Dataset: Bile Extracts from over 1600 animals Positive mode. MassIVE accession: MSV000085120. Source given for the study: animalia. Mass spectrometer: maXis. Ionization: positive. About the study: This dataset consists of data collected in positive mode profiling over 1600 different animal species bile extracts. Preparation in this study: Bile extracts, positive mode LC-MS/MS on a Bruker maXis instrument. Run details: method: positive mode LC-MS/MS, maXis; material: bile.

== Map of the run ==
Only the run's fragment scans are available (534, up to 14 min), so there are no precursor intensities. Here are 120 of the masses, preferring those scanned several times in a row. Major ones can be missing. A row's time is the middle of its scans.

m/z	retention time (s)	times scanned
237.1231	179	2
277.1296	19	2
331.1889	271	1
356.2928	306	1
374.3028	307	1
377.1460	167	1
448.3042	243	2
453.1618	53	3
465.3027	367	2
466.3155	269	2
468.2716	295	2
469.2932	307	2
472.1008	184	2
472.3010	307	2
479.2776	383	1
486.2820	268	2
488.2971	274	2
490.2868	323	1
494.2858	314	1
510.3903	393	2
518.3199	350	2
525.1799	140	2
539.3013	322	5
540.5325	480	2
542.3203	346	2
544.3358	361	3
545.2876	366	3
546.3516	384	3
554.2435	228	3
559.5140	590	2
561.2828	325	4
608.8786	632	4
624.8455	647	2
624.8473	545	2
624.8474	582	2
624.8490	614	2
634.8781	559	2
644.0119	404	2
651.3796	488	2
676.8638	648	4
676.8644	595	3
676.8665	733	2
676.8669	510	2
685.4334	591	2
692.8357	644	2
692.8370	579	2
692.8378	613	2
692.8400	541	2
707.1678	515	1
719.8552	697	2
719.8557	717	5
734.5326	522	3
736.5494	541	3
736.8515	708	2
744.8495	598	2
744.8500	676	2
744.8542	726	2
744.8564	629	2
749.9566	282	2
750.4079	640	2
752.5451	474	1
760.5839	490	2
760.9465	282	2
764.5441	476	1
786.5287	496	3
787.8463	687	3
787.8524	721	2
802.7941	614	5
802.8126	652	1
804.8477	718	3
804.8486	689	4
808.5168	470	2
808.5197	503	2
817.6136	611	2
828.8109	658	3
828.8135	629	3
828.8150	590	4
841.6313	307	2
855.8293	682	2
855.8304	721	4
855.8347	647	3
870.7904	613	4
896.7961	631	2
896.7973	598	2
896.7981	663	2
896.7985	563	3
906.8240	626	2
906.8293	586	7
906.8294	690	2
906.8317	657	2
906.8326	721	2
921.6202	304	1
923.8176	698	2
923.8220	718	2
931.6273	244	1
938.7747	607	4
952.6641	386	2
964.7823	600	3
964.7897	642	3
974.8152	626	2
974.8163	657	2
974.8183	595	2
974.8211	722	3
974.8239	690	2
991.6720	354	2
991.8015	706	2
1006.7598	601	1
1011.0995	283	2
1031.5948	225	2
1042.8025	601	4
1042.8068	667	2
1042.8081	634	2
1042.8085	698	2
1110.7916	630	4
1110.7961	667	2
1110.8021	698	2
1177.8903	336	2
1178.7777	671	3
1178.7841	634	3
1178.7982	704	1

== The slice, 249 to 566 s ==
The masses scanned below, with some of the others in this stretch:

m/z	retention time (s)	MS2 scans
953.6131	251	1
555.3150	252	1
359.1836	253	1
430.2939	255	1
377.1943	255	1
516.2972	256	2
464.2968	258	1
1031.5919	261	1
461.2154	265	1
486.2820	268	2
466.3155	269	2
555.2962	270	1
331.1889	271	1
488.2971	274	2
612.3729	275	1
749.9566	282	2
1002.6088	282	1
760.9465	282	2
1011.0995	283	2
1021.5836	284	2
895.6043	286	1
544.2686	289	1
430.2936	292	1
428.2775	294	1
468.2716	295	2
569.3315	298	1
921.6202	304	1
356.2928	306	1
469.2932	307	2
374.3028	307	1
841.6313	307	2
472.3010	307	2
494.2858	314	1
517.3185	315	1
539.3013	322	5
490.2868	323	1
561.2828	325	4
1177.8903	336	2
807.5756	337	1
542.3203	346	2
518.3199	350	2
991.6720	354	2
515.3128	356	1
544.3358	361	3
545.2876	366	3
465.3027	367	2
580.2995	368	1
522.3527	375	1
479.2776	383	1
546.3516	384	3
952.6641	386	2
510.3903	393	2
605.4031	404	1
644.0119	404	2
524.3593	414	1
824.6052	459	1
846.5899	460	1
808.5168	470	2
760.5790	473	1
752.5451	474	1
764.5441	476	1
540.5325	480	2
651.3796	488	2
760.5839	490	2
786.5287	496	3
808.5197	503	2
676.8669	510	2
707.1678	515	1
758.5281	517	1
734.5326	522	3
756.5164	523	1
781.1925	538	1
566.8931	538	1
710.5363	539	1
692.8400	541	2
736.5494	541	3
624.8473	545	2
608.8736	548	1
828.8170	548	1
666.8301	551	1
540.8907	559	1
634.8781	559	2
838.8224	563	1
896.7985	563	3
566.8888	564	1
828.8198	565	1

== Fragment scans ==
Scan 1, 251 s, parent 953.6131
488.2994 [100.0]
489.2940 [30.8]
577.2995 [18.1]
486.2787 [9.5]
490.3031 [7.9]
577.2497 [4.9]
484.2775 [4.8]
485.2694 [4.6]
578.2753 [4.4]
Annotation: [2M+Na]+ of C26H43NO6; a weak lead is glycocholic acid, CC(CCC(=O)NCC(=O)O)C1CCC2C3C(O)CC4CC(O)CCC4(C)C3CC(O)C12C or something close to it. This ion alone may not settle the call. Estimated probability 0.59.
Peak assignments:
- 484.2775: C21H42NO11+
- 578.2753: C31H41NNaO8+

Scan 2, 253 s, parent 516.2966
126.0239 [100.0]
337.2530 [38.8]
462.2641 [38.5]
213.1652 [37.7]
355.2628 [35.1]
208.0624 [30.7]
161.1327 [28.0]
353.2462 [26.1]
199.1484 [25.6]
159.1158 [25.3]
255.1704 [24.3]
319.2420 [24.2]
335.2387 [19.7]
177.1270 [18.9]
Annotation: Ion C26H46NO7S+, likely [M+H]+ of C26H45NO7S; structure open. Estimated probability 0.92. Likely class: Steroids and steroid derivatives.
Ranked candidates for C26H45NO7S [M+H]+:
- taurohyocholic acid, CC(CCC(=O)NCCS(=O)(=O)O)C1CCC2C3C(O)C(O)C4CC(O)CCC4(C)C3CCC12C: 20%
- CC(CCC(=O)NCCS(=O)(=O)O)C1CCC2C3(O)CCC4CC(O)CCC4(C)C3CC(O)C12C: 6%
- CC(CCC(=O)NCCS(=O)(=O)O)C1CCC2(O)C3C(O)CC4CC(O)CCC4(C)C3CCC12C: 3%
- something else: 71%
Peak assignments:
- 126.0239: C2H8NO3S+
- 161.1327: C12H17+
- 177.1270: C12H17O+
- 199.1484: C15H19+
- 208.0624: C10H10NO4+
- 213.1652: C16H21+
- 319.2420: C24H31+
- 337.2530: C24H33O+
- 353.2462: C24H33O2+
- 355.2628: C24H35O2+

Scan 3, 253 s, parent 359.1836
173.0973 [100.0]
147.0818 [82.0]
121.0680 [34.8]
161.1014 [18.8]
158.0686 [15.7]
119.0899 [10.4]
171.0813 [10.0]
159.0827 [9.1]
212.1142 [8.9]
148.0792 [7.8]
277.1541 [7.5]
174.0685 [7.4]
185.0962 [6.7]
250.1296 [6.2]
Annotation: Ion C21H27O5+, likely [M+H]+ of C21H26O5; structure open. Estimated probability 0.80. Likely class: Steroids and steroid derivatives.
Peak assignments:
- 147.0818: C10H11O+
- 171.0813: C12H11O+
- 173.0973: C12H13O+
- 185.0962: C13H13O+

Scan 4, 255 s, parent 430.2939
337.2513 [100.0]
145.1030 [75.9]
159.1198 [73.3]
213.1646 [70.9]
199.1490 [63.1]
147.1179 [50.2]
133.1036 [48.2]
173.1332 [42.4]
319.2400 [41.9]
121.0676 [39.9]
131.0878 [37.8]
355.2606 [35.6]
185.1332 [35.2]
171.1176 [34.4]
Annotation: [M+H-2H2O]+ of C26H43NO6; best candidate, uncertain: glycohyocholic acid, CC(CCC(=O)NCC(=O)O)C1CCC2C3C(O)C(O)C4CC(O)CCC4(C)C3CCC12C. Estimated probability 0.56. Likely class: Steroids and steroid derivatives.
Ranked candidates for C26H43NO6 [M+H-2H2O]+:
- glycohyocholic acid, CC(CCC(=O)NCC(=O)O)C1CCC2C3C(O)C(O)C4CC(O)CCC4(C)C3CCC12C: 56%
- something else: 44%
Peak assignments:
- 145.1030: C11H13+
- 147.1179: C11H15+
- 171.1176: C13H15+
- 173.1332: C13H17+
- 185.1332: C14H17+
- 199.1490: C15H19+
- 213.1646: C16H21+
- 337.2513: C24H33O+ (loss of C2H7NO3)

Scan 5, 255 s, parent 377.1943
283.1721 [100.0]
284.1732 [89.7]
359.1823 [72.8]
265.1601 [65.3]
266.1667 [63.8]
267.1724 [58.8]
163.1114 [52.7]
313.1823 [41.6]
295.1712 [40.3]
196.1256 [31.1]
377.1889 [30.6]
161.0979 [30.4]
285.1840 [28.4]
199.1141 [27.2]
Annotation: Ion C21H29O6+, likely [M+H]+ of C21H28O6; structure open. Estimated probability 0.82. Likely class: Steroids and steroid derivatives.
Ranked candidates for C21H28O6 [M+H]+:
- CC12CCC(=O)C=C1CCC1C2C(=O)CC2(C)C1CCC2(O)C(=O)C(O)O: 39%
- 6beta-hydroxycortisone, CC12CCC(=O)C=C1C(O)CC1C2C(=O)CC2(C)C1CCC2(O)C(=O)CO: 16%
- CC12C(=O)CC(=O)C=C1CCC1C2C(O)CC2(C)C1CCC2(O)C(=O)CO: 6%
- CC12CC(O)C(=O)C=C1CCC1C2C(=O)CC2(C)C1CCC2(O)C(=O)CO: 4%
- CC12C=CC(=O)CC1CCC1C2C(=O)CC2(C)C1CC(O)C2(O)C(=O)CO: 3%
- something else: 32%
Peak assignments:
- 161.0979: C11H13O+
- 163.1114: C11H15O+
- 199.1141: C14H15O+
- 265.1601: C19H21O+
- 283.1721: C19H23O2+ (loss of C2H6O4)
- 285.1840: C19H25O2+ (loss of C2H4O4)
- 295.1712: C20H23O2+
- 313.1823: C20H25O3+ (loss of CH2O2 + H2O)

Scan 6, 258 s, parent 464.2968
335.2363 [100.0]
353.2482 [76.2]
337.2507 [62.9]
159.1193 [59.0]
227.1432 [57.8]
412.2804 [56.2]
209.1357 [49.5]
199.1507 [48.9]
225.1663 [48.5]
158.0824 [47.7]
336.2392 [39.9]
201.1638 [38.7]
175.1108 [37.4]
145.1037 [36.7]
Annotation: Ion C26H42NO6+, likely [M+H]+ of C26H41NO6; structure open. Estimated probability 0.87. Likely class: Steroids and steroid derivatives. A better scan would help confirm this.
Ranked candidates for C26H41NO6 [M+H]+:
- 7-oxo-glycodeoxycholate, CC(CCC(=O)NCC(=O)O)C1CCC2C3C(=O)CC4CC(O)CCC4(C)C3CC(O)C12C: 44%
- something else: 56%
Peak assignments:
- 158.0824: C7H12NO3+
- 199.1507: C15H19+
- 201.1638: C15H21+
- 225.1663: C17H21+
- 227.1432: C16H19O+
- 335.2363: C24H31O+
- 353.2482: C24H33O2+

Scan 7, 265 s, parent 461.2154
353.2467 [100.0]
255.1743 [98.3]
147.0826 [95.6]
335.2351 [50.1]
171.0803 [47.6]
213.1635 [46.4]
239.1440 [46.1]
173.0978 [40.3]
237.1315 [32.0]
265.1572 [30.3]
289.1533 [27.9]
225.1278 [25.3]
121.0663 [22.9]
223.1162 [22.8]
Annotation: Likely Prednisolone hemisuccinate, CC12C=CC(=O)C=C1CCC1C2C(O)CC2(C)C1CCC2(O)C(=O)COC(=O)CCC(=O)O (C25H32O8, [M+H]+). Estimated probability 0.78. Likely class: Steroids and steroid derivatives.
Ranked candidates for C25H32O8 [M+H]+:
- Prednisolone hemisuccinate, CC12C=CC(=O)C=C1CCC1C2C(O)CC2(C)C1CCC2(O)C(=O)COC(=O)CCC(=O)O: 78%
- CC12C=CC(=O)C=C1CCC1C2C(O)CC2(C)C1CCC2(OC(=O)CCC(=O)O)C(=O)CO: 5%
- something else: 17%
Peak assignments:
- 121.0663: C8H9O+
- 171.0803: C12H11O+
- 173.0978: C12H13O+
- 213.1635: C16H21+
- 225.1278: C16H17O+
- 239.1440: C17H19O+
- 255.1743: C18H23O+

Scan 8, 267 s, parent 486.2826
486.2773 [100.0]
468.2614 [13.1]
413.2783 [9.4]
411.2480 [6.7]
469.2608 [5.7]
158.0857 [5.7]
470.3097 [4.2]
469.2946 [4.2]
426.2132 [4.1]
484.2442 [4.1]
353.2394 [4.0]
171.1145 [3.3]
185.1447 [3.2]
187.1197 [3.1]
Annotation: Neutral losses: NH3 to 469.2608.

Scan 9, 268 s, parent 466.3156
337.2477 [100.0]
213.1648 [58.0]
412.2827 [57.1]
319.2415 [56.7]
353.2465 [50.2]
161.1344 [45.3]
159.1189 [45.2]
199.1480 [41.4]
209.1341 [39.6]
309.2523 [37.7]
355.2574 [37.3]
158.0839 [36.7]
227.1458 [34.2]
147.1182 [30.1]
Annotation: Likely glycocholic acid, CC(CCC(=O)NCC(=O)O)C1CCC2C3C(O)CC4CC(O)CCC4(C)C3CC(O)C12C or a close isomer (C26H43NO6, [M+H]+). Estimated probability 0.84. Likely class: Steroids and steroid derivatives.
Peak assignments:
- 147.1182: C11H15+
- 159.1189: C12H15+
- 161.1344: C12H17+
- 199.1480: C15H19+
- 209.1341: C16H17+
- 213.1648: C16H21+
- 227.1458: C16H19O+
- 319.2415: C24H31+
- 353.2465: C24H33O2+

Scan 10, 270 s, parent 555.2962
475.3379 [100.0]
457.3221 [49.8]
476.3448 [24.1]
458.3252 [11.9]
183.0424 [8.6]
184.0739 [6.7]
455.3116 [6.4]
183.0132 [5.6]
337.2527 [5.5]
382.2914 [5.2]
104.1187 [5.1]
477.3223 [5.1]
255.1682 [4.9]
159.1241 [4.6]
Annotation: Ion C27H48NaO8S+, likely [M+Na]+ of C27H48O8S; structure open. Estimated probability 0.79. Likely class: Steroids and steroid derivatives.
Peak assignments:
- 475.3379: C27H48NaO5+ (loss of SO3)
- 477.3223: C26H46NaO6+ (loss of CH2O2S)

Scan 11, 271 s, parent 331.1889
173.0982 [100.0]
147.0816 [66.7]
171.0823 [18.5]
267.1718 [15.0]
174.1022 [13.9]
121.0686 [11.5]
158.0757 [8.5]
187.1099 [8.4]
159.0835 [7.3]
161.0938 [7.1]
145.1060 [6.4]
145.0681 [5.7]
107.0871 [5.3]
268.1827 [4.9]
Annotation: Ion C20H27O4+, likely [M+H]+ of C20H26O4; structure open. Estimated probability 0.76. Likely class: Steroids and steroid derivatives.
Ranked candidates for C20H26O4 [M+H]+:
- CC12C=CC(=O)C=C1CCC1C2C(O)CC2(C)C(C(=O)O)CCC12: 20%
- COc1ccc2c(c1)CCC1C2CCC2(C)C(O)CC(C(=O)O)C12: 5%
- something else: 75%
Peak assignments:
- 107.0871: C8H11+
- 147.0816: C10H11O+
- 171.0823: C12H11O+
- 173.0982: C12H13O+

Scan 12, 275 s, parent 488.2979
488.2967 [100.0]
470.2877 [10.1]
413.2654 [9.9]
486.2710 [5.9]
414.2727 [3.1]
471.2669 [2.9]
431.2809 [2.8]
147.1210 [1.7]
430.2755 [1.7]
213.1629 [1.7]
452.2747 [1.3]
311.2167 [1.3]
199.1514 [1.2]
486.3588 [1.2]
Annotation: [M+Na]+ of C26H43NO6; a weak lead is glycocholic acid, CC(CCC(=O)NCC(=O)O)C1CCC2C3C(O)CC4CC(O)CCC4(C)C3CC(O)C12C or something close to it. Estimated probability 0.61. Likely class: Steroids and steroid derivatives.
Peak assignments:
- 413.2654: C24H38NaO4+ (loss of C2H5NO2)
- 470.2877: C26H41NNaO5+ (loss of H2O)
- 488.2967: C26H43NNaO6+ precursor

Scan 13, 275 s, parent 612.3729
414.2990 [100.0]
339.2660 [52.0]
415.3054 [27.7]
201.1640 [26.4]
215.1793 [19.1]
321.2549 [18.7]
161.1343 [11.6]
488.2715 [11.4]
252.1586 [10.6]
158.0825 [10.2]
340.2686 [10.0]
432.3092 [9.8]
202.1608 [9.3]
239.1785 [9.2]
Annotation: Ion C32H54NO10+, likely [M+H]+ of C32H53NO10; structure open. Estimated probability 0.91. Likely class: Steroids and steroid derivatives.
Ranked candidates for C32H53NO10 [M+H]+:
- CC(CCC(=O)NCC(=O)O)C1CCC2C3C(O)CC4CC(OC5OC(CO)C(O)C(O)C5O)CCC4(C)C3CCC12C (in silico): 11%
- CC(CCC(=O)NCC(=O)O)C1CCC2C3CCC4CC(OC5OC(CO)C(O)C(O)C5O)CCC4(C)C3CC(O)C12C: 6%
- something else: 83%
Peak assignments:
- 158.0825: C7H12NO3+
- 161.1343: C12H17+
- 201.1640: C15H21+
- 202.1608: C14H20N+
- 215.1793: C16H23+
- 239.1785: C18H23+
- 252.1586: C14H22NO3+
- 415.3054: C23H43O6+

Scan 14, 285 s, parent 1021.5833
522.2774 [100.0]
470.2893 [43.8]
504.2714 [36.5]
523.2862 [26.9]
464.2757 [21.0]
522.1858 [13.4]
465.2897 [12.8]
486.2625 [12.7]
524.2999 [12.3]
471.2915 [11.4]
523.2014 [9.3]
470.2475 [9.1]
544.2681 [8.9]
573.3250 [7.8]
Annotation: Tentative composition C52H90N2NaO12S2+. Much of the strong signal is not assigned to this ion.

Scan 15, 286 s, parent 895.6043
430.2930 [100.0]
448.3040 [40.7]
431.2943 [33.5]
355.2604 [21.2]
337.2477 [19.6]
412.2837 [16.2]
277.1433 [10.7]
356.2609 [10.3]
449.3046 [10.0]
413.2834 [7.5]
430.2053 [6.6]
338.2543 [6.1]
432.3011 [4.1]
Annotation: Ion formula C52H83N2O10+; adduct and structure open. Estimated probability 0.93. Likely class: Steroids and steroid derivatives.
Peak assignments:
- 277.1433: C16H21O4+
- 338.2543: C16H36NO6+
- 355.2604: C19H35N2O4+

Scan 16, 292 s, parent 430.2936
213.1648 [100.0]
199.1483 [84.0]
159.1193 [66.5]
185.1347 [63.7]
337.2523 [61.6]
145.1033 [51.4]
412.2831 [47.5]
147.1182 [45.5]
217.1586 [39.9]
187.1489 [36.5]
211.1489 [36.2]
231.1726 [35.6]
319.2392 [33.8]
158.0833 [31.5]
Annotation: [M+H-2H2O]+ of C26H43NO6; best candidate, uncertain: glycohyocholic acid, CC(CCC(=O)NCC(=O)O)C1CCC2C3C(O)C(O)C4CC(O)CCC4(C)C3CCC12C. Estimated probability 0.56. Likely class: Steroids and steroid derivatives.
Ranked candidates for C26H43NO6 [M+H-2H2O]+:
- glycohyocholic acid, CC(CCC(=O)NCC(=O)O)C1CCC2C3C(O)C(O)C4CC(O)CCC4(C)C3CCC12C: 56%
- something else: 44%
Peak assignments:
- 147.1182: C11H15+
- 185.1347: C14H17+
- 187.1489: C14H19+
- 199.1483: C15H19+
- 211.1489: C16H19+
- 213.1648: C16H21+
- 217.1586: C15H21O+
- 337.2523: C24H33O+ (loss of C2H7NO3)
- 412.2831: C26H38NO3+ (loss of H2O)

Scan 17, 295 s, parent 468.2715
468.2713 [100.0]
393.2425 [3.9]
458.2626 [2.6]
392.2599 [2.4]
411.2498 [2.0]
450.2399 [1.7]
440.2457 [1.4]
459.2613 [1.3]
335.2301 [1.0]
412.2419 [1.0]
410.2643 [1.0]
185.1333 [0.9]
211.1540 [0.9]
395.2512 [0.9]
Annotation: Neutral losses: C2H4 to 440.2457, C2H5NO2 to 393.2425.

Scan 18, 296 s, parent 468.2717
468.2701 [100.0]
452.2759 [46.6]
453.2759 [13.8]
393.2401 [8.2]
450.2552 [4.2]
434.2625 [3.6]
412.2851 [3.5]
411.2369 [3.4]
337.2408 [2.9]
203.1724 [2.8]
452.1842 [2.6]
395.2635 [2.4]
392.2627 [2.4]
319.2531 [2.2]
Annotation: Tentative composition C26H39NNaO5+. This ion alone may not settle the call.

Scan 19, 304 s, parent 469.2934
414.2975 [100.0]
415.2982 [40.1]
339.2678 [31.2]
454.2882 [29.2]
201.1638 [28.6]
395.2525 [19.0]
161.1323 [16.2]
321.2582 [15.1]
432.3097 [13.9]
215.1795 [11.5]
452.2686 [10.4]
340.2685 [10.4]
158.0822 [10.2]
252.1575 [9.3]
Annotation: Neutral losses: NH3 to 452.2686.

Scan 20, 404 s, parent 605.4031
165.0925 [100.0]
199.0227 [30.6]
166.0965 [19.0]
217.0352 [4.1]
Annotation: Ion C35H57O8+, likely [M+H]+ of C35H56O8; structure open. Estimated probability 0.73. Likely class: Prenol lipids.
Peak assignments:
- 165.0925: C10H13O2+
- 217.0352: C8H9O7+

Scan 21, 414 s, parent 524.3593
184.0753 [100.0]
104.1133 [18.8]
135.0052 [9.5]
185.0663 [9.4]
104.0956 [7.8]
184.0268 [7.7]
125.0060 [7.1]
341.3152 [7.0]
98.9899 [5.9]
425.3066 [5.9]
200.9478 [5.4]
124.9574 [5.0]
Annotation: Tentative composition C26H53NO7P+. What was isolated is the M+2 isotope of that ion. Estimated probability 0.52.

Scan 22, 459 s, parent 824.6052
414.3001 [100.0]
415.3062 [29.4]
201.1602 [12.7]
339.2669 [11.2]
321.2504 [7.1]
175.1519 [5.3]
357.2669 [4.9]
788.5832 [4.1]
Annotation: Ion C50H82NO8+, likely [M+H]+ of C50H81NO8; structure open. Estimated probability 0.89. Likely class: Steroids and steroid derivatives.
Ranked candidates for C50H81NO8 [M+H]+:
- CC(CCC(=O)OC1CCC2(C)C(C1)CC(O)C1C2CCC2(C)C(C(C)CCC(=O)NCC(=O)O)CCC12)C1CCC2C3C(O)CC4CC(O)CCC4(C)C3CCC12C (in silico): 18%
- CC(CCC(=O)OC1CCC2(C)C(C1)CC(O)C1C2CCC2(C)C(C(C)CCC(=O)NCC(=O)O)CCC12)C1CCC2C3CC(O)C4CC(O)CCC4(C)C3CCC12C (in silico): 7%
- something else: 75%
Peak assignments:
- 339.2669: C24H35O+
- 357.2669: C20H37O5+
- 414.3001: C26H40NO3+
- 788.5832: C50H78NO6+ (loss of 2 H2O)

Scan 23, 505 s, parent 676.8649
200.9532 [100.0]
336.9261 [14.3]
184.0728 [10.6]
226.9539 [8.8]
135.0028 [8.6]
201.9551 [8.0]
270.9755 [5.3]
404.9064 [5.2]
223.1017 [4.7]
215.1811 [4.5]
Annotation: Reads as inorganic or metal-containing ion. Estimated probability 0.80.

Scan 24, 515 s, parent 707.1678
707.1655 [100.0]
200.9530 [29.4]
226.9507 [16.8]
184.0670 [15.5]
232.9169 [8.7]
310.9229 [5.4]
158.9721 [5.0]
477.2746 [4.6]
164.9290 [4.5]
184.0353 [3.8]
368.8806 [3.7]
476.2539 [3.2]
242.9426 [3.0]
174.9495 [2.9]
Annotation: Reads as siloxane background ion. A better scan would help confirm this. Estimated probability 0.93.

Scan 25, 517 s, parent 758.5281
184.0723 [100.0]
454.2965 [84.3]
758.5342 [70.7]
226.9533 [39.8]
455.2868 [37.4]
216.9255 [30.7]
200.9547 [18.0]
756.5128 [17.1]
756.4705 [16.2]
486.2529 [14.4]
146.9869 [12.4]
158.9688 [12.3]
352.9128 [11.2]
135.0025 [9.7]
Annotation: Tentative composition C41H77NO9P+.
Peak assignments:
- 158.9688: CH4O7P+
- 454.2965: C21H45NO7P+
- 758.5342: C41H77NO9P+ precursor

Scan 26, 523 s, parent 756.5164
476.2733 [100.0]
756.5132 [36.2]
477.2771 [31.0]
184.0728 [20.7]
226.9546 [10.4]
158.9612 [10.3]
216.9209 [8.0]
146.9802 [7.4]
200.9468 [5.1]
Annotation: Tentative composition C41H75NO9P+. A better scan would help confirm this.

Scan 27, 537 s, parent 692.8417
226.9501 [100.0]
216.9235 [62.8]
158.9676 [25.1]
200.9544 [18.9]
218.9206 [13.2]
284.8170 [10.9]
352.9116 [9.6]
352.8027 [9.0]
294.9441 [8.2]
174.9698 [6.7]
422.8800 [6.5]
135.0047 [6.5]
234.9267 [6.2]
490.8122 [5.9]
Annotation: Reads as inorganic or metal-containing ion. Estimated probability 0.80.

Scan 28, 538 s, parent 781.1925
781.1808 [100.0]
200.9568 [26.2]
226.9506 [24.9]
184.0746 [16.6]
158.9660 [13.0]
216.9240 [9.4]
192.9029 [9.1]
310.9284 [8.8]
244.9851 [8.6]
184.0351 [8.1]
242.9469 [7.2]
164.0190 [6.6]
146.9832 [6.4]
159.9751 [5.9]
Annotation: Reads as siloxane background ion. A better scan would help confirm this. Estimated probability 0.93.

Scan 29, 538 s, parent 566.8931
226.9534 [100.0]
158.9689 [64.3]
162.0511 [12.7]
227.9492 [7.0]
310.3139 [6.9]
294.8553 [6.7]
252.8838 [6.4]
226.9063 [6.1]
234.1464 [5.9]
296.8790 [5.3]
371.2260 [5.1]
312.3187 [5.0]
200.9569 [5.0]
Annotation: Reads as salt cluster ion. Estimated probability 0.53.

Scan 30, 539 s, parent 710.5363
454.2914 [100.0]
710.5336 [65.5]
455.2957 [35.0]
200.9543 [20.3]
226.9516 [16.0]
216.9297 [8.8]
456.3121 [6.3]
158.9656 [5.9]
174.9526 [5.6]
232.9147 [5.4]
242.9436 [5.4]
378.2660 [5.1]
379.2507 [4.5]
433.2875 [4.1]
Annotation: Ion C42H73NNaO6+, likely [M+Na]+ of C42H73NO6; structure open. Estimated probability 0.75.
Ranked candidates for C42H73NO6 [M+Na]+:
- CCCCCCCCCCCCCCCC(=O)OC1CCC2(C)C(CCC3C2CC(O)C2(C)C(C(C)CCC(=O)NCC(=O)O)CCC32)C1: 39%
- CCCCCCCCCCCCCCCC(=O)OC1CC2C(CCC3CC(O)CCC32C)C2CCC(C(C)CCC(=O)NCC(=O)O)C12C (in silico): 4%
- CCCCCCCCCCCCCCCC(=O)OC1CC2CC(O)CCC2(C)C2CCC3(C)C(C(C)CCC(=O)NCC(=O)O)CCC3C12 (in silico): 4%
- something else: 53%
Peak assignments:
- 379.2507: C22H35O5+
- 454.2914: C26H41NNaO4+
- 710.5336: C42H73NNaO6+ precursor

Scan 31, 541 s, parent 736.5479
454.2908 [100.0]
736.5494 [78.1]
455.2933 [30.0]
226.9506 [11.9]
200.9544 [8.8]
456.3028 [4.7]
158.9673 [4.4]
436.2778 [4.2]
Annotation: Ion C44H75NNaO6+, likely [M+Na]+ of C44H75NO6; structure open. Estimated probability 0.78.
Ranked candidates for C44H75NO6 [M+Na]+:
- CCCCCCCCC=CCCCCCCCC(=O)OC1CCC2(C)C(CCC3C2CC(O)C2(C)C(C(C)CCC(=O)NCC(=O)O)CCC32)C1 (in silico): 14%
- CCCCCCCCC=CCCCCCCCC(=O)OC1CC2CC(O)CCC2(C)C2CCC3(C)C(C(C)CCC(=O)NCC(=O)O)CCC3C12 (in silico): 4%
- CCCCCCCCC=CCCCCCCCC(=O)OC1CC2C(CCC3CC(O)CCC32C)C2CCC(C(C)CCC(=O)NCC(=O)O)C12C (in silico): 3%
- something else: 79%
Peak assignments:
- 454.2908: C26H41NNaO4+
- 736.5494: C44H75NNaO6+ precursor

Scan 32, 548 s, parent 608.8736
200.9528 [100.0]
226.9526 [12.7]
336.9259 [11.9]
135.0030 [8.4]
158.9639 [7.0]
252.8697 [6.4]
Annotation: Reads as inorganic or metal-containing ion. Estimated probability 0.80.

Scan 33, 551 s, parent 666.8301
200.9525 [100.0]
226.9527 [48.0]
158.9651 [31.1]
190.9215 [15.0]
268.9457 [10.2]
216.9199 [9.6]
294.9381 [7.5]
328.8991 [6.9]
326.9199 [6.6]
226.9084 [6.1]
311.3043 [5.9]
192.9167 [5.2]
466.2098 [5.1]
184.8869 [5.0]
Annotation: Reads as inorganic or metal-containing ion. Estimated probability 0.80.

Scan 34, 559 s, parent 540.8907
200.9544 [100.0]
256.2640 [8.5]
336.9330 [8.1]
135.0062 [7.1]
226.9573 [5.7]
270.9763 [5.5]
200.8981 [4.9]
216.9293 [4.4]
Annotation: Reads as inorganic or metal-containing ion. Estimated probability 0.80.

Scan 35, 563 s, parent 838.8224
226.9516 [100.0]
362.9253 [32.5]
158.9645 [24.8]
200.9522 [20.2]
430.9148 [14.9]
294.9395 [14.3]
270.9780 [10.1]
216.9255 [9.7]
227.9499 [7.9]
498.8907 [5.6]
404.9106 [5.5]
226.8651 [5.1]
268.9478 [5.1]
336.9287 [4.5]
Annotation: Probably not a sample metabolite as such: salt cluster ion, C9H8O17F12P2Na7+. Estimated probability 0.76.

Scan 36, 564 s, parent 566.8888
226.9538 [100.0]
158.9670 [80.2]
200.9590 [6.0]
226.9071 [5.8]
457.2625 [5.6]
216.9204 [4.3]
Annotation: Reads as salt cluster ion. Estimated probability 0.80.

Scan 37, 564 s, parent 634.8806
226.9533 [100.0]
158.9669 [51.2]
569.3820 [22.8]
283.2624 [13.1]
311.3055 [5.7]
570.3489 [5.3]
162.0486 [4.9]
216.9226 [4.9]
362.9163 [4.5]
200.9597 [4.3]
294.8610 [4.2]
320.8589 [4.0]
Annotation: Reads as salt cluster ion. Estimated probability 0.80.

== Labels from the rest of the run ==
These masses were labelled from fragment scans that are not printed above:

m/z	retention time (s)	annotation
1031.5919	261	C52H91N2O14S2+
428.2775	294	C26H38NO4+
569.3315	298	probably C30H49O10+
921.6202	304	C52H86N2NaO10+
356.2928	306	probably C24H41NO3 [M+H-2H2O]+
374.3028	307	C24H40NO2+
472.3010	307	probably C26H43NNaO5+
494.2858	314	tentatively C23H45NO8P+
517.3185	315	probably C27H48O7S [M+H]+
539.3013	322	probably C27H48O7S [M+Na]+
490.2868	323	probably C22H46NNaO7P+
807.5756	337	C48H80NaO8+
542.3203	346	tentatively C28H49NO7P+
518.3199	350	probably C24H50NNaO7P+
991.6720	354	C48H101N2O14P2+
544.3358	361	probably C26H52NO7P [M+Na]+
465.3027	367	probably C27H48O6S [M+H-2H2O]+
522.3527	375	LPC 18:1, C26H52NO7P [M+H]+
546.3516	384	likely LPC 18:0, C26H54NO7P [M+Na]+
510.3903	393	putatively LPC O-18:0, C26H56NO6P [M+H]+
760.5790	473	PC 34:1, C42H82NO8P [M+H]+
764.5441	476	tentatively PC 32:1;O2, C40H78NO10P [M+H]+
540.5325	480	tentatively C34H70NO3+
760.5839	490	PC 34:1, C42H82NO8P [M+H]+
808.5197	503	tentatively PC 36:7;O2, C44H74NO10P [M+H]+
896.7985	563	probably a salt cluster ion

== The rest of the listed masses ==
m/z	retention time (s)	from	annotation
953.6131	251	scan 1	tentatively glycocholic acid or an isomer, C26H43NO6 [2M+Na]+
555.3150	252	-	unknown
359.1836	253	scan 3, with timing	probably [M+H-H2O]+ of the molecule that gives 377.1943 (C21H28O6)
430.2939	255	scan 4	tentatively glycohyocholic acid, C26H43NO6 [M+H-2H2O]+
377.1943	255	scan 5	probably C21H28O6 [M+H]+
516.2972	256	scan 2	probably C26H45NO7S [M+H]+
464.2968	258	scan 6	probably C26H41NO6 [M+H]+
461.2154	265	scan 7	likely Prednisolone hemisuccinate, C25H32O8 [M+H]+
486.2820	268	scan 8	unknown
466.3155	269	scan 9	likely glycocholic acid or an isomer, C26H43NO6 [M+H]+
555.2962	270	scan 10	probably C27H48O8S [M+Na]+
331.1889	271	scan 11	probably C20H26O4 [M+H]+
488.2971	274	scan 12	tentatively glycocholic acid or an isomer, C26H43NO6 [M+Na]+
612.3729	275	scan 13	probably C32H53NO10 [M+H]+
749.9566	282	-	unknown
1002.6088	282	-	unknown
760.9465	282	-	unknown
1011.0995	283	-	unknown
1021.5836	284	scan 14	tentatively C52H90N2NaO12S2+ (the spectrum may be mixed)
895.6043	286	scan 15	C52H83N2O10+
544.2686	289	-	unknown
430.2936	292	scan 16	tentatively glycohyocholic acid, C26H43NO6 [M+H-2H2O]+
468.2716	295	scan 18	tentatively C26H39NNaO5+
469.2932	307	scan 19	unknown
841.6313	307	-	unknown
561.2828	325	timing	probably [M+2Na-H]+ of the molecule that gives 539.3013 (C27H48O7S)
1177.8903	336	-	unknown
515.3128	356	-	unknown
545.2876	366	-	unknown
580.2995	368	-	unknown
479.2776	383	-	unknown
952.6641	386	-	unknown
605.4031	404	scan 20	probably C35H56O8 [M+H]+
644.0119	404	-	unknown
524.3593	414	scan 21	perhaps an isotope peak of C26H53NO7P+
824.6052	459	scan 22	probably C50H81NO8 [M+H]+
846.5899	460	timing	probably [M+Na]+ of the molecule that gives 824.6052 (C50H81NO8)
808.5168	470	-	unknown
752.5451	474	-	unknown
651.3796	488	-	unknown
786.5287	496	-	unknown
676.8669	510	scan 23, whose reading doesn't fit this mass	unknown
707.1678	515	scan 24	probably a siloxane background ion
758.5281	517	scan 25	tentatively C41H77NO9P+
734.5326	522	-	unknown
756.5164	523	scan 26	tentatively C41H75NO9P+
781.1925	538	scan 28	probably a siloxane background ion
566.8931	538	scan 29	probably a salt cluster ion
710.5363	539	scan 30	probably C42H73NO6 [M+Na]+
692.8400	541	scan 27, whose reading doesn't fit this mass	unknown
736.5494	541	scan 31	probably C44H75NO6 [M+Na]+
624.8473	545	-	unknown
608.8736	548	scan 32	probably an inorganic or metal-containing ion
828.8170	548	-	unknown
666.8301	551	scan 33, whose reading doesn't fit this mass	unknown
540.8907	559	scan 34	probably an inorganic or metal-containing ion
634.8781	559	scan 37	probably a salt cluster ion
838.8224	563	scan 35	probably a salt cluster ion
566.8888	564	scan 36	probably a salt cluster ion
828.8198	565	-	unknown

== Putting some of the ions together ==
- At 255 s, 2 masses probably come from one molecule, C21H28O6: 377.1943 [M+H]+ and 359.1836 [M+H-H2O]+.
- At 322 s, 2 masses probably come from one molecule, C27H48O7S: 539.3013 [M+Na]+ and 561.2828 [M+2Na-H]+.
- At 459 s, 2 masses probably come from one molecule, C50H81NO8: 824.6052 [M+H]+ and 846.5899 [M+Na]+.